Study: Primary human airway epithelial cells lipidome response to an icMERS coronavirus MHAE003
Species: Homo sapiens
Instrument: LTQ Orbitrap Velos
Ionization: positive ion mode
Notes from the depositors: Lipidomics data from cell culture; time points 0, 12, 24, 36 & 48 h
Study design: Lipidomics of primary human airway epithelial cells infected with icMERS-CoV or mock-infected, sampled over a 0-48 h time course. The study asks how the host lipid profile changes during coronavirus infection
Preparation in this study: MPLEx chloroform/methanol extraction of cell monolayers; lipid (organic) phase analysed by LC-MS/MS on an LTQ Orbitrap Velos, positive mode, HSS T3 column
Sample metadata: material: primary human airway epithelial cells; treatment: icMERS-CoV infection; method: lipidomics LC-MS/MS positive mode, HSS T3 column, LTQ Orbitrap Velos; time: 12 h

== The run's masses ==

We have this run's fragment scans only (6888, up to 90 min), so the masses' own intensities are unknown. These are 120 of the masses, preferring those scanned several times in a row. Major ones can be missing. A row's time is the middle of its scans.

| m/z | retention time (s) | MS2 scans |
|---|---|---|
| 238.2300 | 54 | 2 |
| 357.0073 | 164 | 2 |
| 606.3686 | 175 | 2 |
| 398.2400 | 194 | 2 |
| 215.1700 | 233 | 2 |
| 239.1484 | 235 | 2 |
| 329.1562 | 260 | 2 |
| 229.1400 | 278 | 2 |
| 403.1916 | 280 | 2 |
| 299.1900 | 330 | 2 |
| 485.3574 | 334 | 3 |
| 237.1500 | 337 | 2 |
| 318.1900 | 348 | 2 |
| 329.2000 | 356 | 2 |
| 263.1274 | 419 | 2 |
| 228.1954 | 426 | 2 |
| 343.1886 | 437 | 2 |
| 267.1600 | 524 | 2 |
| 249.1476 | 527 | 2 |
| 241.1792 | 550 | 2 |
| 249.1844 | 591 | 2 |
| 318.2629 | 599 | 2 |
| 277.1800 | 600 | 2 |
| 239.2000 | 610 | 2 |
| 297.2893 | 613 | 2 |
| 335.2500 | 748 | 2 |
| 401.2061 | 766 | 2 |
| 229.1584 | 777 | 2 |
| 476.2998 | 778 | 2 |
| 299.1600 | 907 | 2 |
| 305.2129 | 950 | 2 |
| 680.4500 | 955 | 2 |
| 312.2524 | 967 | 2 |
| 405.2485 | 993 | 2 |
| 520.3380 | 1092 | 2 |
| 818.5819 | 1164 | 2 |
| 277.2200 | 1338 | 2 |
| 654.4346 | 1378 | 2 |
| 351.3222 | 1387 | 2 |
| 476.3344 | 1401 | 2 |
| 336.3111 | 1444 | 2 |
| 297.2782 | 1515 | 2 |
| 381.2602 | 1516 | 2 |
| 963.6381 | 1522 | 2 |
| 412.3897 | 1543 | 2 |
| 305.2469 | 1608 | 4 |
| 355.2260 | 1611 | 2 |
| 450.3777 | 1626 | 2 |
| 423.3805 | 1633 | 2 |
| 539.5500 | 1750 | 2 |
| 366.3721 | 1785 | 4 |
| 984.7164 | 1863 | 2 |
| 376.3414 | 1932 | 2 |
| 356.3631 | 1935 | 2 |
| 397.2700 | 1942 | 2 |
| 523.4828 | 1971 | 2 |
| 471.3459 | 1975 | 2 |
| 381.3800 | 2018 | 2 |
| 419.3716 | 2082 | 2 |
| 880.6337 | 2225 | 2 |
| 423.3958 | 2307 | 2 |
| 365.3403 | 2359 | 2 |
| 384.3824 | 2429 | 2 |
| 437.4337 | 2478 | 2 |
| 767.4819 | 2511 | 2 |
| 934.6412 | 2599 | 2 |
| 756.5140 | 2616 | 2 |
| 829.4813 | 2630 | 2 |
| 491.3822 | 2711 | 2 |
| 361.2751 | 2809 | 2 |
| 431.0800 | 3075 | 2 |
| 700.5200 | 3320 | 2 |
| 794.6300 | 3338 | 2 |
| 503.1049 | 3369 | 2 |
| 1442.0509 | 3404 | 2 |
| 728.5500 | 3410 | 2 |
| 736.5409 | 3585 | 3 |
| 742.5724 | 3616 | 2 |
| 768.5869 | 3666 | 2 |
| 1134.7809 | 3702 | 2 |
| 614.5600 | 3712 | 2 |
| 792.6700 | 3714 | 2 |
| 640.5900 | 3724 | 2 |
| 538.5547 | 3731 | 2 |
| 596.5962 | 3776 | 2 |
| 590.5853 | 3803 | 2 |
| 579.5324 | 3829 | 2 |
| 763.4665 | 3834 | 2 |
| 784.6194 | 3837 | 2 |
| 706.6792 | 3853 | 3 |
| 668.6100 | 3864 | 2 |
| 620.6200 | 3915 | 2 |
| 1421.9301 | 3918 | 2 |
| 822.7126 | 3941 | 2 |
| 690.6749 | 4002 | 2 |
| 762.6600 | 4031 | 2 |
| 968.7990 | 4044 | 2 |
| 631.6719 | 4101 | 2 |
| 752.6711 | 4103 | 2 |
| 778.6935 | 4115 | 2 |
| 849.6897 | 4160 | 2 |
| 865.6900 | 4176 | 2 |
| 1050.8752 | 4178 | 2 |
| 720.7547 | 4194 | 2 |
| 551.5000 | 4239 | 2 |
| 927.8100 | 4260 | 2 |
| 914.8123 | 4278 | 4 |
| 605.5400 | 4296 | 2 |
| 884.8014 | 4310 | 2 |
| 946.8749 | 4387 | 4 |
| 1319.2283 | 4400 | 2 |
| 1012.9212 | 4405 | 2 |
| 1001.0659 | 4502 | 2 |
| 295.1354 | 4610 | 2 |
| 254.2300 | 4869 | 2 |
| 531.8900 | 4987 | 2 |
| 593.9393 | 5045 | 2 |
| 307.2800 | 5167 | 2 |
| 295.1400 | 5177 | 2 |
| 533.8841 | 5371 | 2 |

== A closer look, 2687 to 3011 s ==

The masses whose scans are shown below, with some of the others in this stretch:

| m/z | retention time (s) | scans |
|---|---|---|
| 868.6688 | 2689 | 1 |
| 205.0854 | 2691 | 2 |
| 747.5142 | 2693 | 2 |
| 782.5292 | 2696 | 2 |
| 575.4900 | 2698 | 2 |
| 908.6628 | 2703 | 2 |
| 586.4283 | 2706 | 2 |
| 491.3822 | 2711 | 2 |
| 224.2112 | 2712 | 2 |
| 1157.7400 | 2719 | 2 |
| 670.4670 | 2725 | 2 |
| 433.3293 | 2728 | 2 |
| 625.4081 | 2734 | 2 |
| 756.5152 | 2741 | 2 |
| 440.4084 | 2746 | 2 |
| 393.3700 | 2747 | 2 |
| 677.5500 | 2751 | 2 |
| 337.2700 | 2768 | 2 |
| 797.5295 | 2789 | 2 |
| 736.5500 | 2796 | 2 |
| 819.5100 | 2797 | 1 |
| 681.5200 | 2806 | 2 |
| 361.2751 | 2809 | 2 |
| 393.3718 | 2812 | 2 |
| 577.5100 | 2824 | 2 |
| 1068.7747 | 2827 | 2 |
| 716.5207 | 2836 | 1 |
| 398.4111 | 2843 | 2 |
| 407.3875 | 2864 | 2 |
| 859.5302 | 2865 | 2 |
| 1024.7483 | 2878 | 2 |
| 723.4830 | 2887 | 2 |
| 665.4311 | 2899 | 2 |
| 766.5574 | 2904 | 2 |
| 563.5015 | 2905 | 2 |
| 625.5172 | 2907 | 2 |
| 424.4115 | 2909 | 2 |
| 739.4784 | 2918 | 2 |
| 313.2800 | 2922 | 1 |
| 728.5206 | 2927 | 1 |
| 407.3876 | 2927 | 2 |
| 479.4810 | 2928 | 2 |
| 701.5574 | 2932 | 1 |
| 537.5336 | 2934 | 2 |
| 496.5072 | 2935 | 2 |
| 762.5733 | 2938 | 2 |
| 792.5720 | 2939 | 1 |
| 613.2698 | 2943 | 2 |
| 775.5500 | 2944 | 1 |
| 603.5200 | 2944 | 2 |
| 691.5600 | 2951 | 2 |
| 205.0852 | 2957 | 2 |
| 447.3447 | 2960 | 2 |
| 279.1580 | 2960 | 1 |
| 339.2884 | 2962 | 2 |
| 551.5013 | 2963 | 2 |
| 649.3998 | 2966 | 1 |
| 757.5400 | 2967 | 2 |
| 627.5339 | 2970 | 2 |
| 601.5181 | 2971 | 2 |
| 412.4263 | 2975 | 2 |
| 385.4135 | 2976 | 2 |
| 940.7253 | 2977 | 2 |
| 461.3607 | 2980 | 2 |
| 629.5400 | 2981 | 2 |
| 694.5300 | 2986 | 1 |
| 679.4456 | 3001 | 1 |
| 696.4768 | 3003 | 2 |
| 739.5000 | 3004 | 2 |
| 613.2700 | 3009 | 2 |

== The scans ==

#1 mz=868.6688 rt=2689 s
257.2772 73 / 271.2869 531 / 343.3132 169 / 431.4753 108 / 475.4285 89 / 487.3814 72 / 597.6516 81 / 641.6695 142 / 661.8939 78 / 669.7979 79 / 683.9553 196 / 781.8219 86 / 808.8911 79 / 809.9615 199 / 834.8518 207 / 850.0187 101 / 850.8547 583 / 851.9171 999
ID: Ion formula probably C46H94NO13+. A better scan would help confirm this. Some main peaks are unassigned, so the spectrum may be mixed.

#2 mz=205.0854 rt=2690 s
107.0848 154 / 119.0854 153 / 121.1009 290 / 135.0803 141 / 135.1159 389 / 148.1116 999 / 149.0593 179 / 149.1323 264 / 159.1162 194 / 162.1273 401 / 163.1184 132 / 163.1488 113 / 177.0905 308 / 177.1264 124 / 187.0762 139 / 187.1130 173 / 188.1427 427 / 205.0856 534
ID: Ion formula probably C12H13O3+. A better scan would help confirm this.

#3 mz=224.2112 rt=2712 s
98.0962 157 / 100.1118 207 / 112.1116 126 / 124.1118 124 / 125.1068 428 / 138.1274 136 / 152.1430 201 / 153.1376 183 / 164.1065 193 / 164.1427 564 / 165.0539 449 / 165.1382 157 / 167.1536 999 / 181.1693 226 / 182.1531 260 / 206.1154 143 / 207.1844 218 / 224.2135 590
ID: Ion formula probably C13H26N3+. The call may need more than this one scan.
Fragment ions: 98.0962 C6H12N+ | 100.1118 C6H14N+ | 112.1116 C7H14N+ | 124.1118 C8H14N+ | 125.1068 C7H13N2+ | 138.1274 C9H16N+ | 152.1430 C10H18N+ | 153.1376 C9H17N2+ | 164.1427 C11H18N+ | 165.1382 C10H17N2+ | 167.1536 C10H19N2+ | 181.1693 C11H21N2+ | 207.1844 C13H23N2+ | 224.2135 precursor

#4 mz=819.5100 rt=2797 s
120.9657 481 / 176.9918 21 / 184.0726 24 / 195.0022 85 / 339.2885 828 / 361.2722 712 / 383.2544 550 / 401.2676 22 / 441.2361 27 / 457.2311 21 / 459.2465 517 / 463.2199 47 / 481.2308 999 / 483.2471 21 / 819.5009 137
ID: C44H77NaO10P+; most likely C44H77O10P as [M+Na]+. No structure assigned.
Fragment ions: 195.0022 C3H9NaO6P+ | 339.2885 C21H39O3+ | 459.2465 C21H41NaO7P+ | 463.2199 C23H37NaO6P+

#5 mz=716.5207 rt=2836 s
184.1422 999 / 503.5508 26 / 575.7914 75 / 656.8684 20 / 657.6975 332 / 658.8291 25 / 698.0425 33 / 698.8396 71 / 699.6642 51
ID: Ion formula probably C39H75NO8P+. Some main peaks are unassigned, so the spectrum may be mixed.

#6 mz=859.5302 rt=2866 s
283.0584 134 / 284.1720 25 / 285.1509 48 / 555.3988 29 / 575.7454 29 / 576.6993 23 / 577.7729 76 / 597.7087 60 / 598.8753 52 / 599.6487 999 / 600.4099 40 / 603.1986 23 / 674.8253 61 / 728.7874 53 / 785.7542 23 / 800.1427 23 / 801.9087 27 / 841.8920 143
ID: Ion formula probably C50H76NaO10+. Some main peaks are unassigned, so the spectrum may be mixed.

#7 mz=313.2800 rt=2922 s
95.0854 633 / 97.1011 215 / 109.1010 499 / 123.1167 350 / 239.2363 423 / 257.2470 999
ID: Fragments with one fitting formula: 109.1010 C8H13+, 97.1011 C7H13+, 95.0854 C7H11+.

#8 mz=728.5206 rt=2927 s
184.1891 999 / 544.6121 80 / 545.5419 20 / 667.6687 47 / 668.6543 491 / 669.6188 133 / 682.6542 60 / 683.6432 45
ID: Ion formula probably C40H75NO8P+. Some main peaks are unassigned, so the spectrum may be mixed.

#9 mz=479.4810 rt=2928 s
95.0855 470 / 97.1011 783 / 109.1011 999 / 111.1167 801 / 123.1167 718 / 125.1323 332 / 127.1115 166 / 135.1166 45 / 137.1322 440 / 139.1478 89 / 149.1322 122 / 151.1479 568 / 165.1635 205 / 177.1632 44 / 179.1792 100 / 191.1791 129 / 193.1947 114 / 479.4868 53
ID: Formula candidates: C32H63O2+, score 0.76. Assuming C32H63O2+: fragments: 193.1947 C14H25+, 191.1791 C14H23+, 179.1792 C13H23+, 177.1632 C13H21+, 165.1635 C12H21+, 151.1479 C11H19+, 149.1322 C11H17+, 139.1478 C10H19+, 137.1322 C10H17+, 135.1166 C10H15+, 127.1115 C8H15O+, 125.1323 C9H17+, 123.1167 C9H15+, 111.1167 C8H15+, 109.1011 C8H13+, 97.1011 C7H13+, 95.0855 C7H11+.

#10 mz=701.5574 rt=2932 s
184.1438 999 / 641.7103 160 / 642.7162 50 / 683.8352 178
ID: The ion is C39H78N2O6P+. A better scan would help confirm this. Some main peaks are unassigned, so the spectrum may be mixed.

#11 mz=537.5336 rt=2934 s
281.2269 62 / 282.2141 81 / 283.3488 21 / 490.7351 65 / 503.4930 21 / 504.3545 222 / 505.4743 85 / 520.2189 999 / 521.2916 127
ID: Ion formula probably C34H69N2O2+. A better scan would help confirm this.

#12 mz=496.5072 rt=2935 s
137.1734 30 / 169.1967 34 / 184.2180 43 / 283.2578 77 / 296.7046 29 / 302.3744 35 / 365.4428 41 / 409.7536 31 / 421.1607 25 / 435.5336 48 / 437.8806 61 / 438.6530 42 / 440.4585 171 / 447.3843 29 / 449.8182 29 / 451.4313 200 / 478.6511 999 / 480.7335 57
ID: Ion formula probably C32H66NO2+. A better scan would help confirm this.

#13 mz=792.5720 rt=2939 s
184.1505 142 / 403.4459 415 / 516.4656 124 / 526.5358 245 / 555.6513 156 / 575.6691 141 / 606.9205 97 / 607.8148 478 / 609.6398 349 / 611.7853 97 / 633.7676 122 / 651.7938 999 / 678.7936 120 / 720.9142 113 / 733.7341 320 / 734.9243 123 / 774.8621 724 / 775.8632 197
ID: Ion formula probably C42H83NO10P+. Some main peaks are unassigned, so the spectrum may be mixed.

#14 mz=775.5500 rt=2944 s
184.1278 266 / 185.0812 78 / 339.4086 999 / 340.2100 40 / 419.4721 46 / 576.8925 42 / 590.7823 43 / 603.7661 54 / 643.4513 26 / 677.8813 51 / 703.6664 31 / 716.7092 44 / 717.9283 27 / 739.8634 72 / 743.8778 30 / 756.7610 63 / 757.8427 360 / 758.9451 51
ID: Ion formula probably C42H80O10P+. A better scan would help confirm this. Some main peaks are unassigned, so the spectrum may be mixed.

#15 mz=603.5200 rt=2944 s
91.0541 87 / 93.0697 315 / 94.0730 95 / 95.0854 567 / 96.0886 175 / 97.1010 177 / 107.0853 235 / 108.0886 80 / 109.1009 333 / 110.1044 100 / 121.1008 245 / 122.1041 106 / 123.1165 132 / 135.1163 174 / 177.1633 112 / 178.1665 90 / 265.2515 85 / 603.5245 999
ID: Formula candidates: C35H71O7+, score 0.10. Fragments with one fitting formula: 135.1163 C10H15+, 123.1165 C9H15+, 121.1008 C9H13+, 109.1009 C8H13+, 107.0853 C8H11+, 97.1010 C7H13+, 95.0854 C7H11+, 93.0697 C7H9+, 91.0541 C7H7+. Possible markers: 91.0541 (benzyl or tropylium).

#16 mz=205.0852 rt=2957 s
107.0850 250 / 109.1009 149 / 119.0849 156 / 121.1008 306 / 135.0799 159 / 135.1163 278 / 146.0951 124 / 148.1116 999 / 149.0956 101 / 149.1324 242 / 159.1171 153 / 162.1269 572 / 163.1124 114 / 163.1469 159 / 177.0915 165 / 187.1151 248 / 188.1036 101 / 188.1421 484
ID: Ion formula probably C12H13O3+. The call may need more than this one scan.

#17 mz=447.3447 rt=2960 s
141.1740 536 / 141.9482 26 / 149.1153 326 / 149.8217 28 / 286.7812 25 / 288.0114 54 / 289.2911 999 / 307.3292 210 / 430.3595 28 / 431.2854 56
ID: Ion formula probably C28H47O4+. A better scan would help confirm this. Some main peaks are unassigned, so the spectrum may be mixed.

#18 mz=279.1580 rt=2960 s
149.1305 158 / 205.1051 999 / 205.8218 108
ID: Ion formula probably C16H23O4+. A better scan would help confirm this. Some main peaks are unassigned, so the spectrum may be mixed.

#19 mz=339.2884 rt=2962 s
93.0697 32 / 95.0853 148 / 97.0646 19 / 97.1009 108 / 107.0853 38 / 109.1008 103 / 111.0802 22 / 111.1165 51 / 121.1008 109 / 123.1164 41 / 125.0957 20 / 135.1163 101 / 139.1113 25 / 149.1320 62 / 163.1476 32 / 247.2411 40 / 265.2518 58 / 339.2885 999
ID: C21H39O3+; most likely C21H40O4 as [M+H-H2O]+. No structure assigned.
Fragment ions: 93.0697 C7H9+ | 95.0853 C7H11+ | 97.0646 C6H9O+ | 97.1009 C7H13+ | 107.0853 C8H11+ | 109.1008 C8H13+ | 111.0802 C7H11O+ | 111.1165 C8H15+ | 121.1008 C9H13+ | 123.1164 C9H15+ | 125.0957 C8H13O+ | 135.1163 C10H15+ | 139.1113 C9H15O+ | 149.1320 C11H17+ | 163.1476 C12H19+ | 247.2411 C18H31+ | 265.2518 C18H33O+ | 339.2885 precursor

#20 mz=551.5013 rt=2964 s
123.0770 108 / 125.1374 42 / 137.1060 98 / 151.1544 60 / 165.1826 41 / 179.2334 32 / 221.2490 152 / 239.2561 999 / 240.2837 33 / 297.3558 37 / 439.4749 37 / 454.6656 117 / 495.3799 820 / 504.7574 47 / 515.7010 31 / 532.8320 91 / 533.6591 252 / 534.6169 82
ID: The ion is C35H67O4+. A better scan would help confirm this.

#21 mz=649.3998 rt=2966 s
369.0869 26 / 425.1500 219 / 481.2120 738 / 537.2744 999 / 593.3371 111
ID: Formula candidates: C40H58O5P+, score 0.18; C29H61O15+, score 0.11. Mass differences fit C4H8 to 593.3371.

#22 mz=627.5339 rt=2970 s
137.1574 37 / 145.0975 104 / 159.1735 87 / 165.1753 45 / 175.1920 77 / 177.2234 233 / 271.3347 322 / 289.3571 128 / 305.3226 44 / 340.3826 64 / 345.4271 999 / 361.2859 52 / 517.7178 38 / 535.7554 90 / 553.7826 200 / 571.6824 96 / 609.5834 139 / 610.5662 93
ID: Ion formula probably C41H71O4+.

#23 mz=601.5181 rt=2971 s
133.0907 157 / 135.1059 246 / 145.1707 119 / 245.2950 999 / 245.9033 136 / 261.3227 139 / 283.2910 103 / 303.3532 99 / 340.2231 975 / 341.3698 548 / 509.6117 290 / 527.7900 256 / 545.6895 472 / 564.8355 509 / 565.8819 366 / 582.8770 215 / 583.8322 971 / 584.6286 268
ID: Ion formula probably C39H69O4+. A better scan would help confirm this. Some main peaks are unassigned, so the spectrum may be mixed.

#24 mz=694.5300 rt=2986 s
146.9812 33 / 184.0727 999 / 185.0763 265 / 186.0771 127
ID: Ion formula probably C37H75NO8P+. The selected precursor is its M+2 isotope peak.

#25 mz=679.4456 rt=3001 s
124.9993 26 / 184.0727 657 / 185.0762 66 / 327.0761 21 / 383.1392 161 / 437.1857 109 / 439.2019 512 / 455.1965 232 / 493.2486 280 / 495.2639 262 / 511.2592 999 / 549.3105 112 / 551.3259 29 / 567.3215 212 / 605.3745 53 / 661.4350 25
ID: Formula candidates: C44H59N2O4+, score 0.11.

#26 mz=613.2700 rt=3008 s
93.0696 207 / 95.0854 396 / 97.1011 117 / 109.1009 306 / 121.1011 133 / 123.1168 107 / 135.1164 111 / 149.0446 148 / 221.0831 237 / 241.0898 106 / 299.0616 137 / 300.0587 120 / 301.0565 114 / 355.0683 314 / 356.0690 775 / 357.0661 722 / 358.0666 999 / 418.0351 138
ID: Fragments with one fitting formula: 135.1164 C10H15+, 123.1168 C9H15+, 121.1011 C9H13+, 109.1009 C8H13+, 97.1011 C7H13+, 95.0854 C7H11+, 93.0696 C7H9+.

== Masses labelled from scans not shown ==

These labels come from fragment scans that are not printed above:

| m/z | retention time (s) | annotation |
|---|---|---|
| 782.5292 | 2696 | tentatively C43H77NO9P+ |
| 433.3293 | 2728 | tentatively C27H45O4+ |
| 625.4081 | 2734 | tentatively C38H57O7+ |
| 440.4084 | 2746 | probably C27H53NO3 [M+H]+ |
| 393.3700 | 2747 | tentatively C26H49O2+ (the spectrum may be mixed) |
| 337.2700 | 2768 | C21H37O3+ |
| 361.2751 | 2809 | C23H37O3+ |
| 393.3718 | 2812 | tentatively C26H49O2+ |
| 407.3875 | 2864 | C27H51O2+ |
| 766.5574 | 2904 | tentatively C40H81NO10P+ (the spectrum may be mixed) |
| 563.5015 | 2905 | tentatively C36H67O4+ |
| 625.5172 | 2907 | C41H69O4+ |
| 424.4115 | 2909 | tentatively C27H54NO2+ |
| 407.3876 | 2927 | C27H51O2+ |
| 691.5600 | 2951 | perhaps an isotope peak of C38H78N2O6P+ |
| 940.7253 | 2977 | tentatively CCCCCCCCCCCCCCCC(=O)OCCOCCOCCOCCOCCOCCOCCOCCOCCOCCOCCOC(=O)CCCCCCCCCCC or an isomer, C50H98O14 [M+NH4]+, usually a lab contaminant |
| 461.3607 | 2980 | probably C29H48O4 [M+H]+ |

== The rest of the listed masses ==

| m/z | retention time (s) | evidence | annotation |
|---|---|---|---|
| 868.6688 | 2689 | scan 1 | tentatively C46H94NO13+ (the spectrum may be mixed) |
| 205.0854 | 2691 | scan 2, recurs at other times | tentatively C12H13O3+ (perhaps background, or a peak's tail) |
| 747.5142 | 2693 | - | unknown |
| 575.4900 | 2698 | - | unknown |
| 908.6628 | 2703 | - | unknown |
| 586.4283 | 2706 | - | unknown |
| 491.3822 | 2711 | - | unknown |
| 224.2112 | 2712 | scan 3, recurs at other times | tentatively C13H26N3+ (perhaps background, or a peak's tail) |
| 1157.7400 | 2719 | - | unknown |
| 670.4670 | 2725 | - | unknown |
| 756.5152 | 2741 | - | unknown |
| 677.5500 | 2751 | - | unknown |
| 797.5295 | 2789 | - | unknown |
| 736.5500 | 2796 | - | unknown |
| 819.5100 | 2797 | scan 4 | probably C44H77O10P [M+Na]+ |
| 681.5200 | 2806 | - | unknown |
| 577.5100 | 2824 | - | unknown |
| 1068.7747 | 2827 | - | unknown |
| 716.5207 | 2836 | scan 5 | tentatively C39H75NO8P+ (the spectrum may be mixed) |
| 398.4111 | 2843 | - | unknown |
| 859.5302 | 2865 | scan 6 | tentatively C50H76NaO10+ (the spectrum may be mixed) |
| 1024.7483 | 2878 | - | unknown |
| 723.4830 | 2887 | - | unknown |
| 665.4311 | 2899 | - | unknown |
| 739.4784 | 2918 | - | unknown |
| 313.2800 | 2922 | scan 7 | unknown |
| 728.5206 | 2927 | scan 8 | tentatively C40H75NO8P+ (the spectrum may be mixed) |
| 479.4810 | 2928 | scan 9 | unknown |
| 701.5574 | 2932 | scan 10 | probably C39H78N2O6P+ (the spectrum may be mixed) |
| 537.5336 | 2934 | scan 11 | tentatively C34H69N2O2+ |
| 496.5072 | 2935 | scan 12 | tentatively C32H66NO2+ |
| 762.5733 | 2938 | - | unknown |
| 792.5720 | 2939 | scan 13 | tentatively C42H83NO10P+ (the spectrum may be mixed) |
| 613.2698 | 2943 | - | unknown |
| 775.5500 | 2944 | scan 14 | tentatively C42H80O10P+ (the spectrum may be mixed) |
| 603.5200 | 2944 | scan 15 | unknown |
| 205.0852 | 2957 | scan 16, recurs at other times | tentatively C12H13O3+ (perhaps background, or a peak's tail) |
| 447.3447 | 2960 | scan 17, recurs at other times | tentatively C28H47O4+ (the spectrum may be mixed) (perhaps background, or a peak's tail) |
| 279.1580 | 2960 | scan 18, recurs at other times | tentatively C16H23O4+ (the spectrum may be mixed) (perhaps background, or a peak's tail) |
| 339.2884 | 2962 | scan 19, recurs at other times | probably C21H40O4 [M+H-H2O]+ (perhaps background, or a peak's tail) |
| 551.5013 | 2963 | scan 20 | probably C35H67O4+ |
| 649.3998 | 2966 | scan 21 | unknown |
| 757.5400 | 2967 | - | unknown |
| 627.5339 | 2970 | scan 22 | tentatively C41H71O4+ |
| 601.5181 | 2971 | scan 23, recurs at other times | tentatively C39H69O4+ (the spectrum may be mixed) (perhaps background, or a peak's tail) |
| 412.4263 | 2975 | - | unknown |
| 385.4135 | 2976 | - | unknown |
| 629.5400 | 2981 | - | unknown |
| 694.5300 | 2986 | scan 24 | perhaps an isotope peak of C37H75NO8P+ |
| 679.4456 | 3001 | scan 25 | unknown |
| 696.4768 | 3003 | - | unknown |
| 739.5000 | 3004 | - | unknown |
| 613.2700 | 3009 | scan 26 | unknown |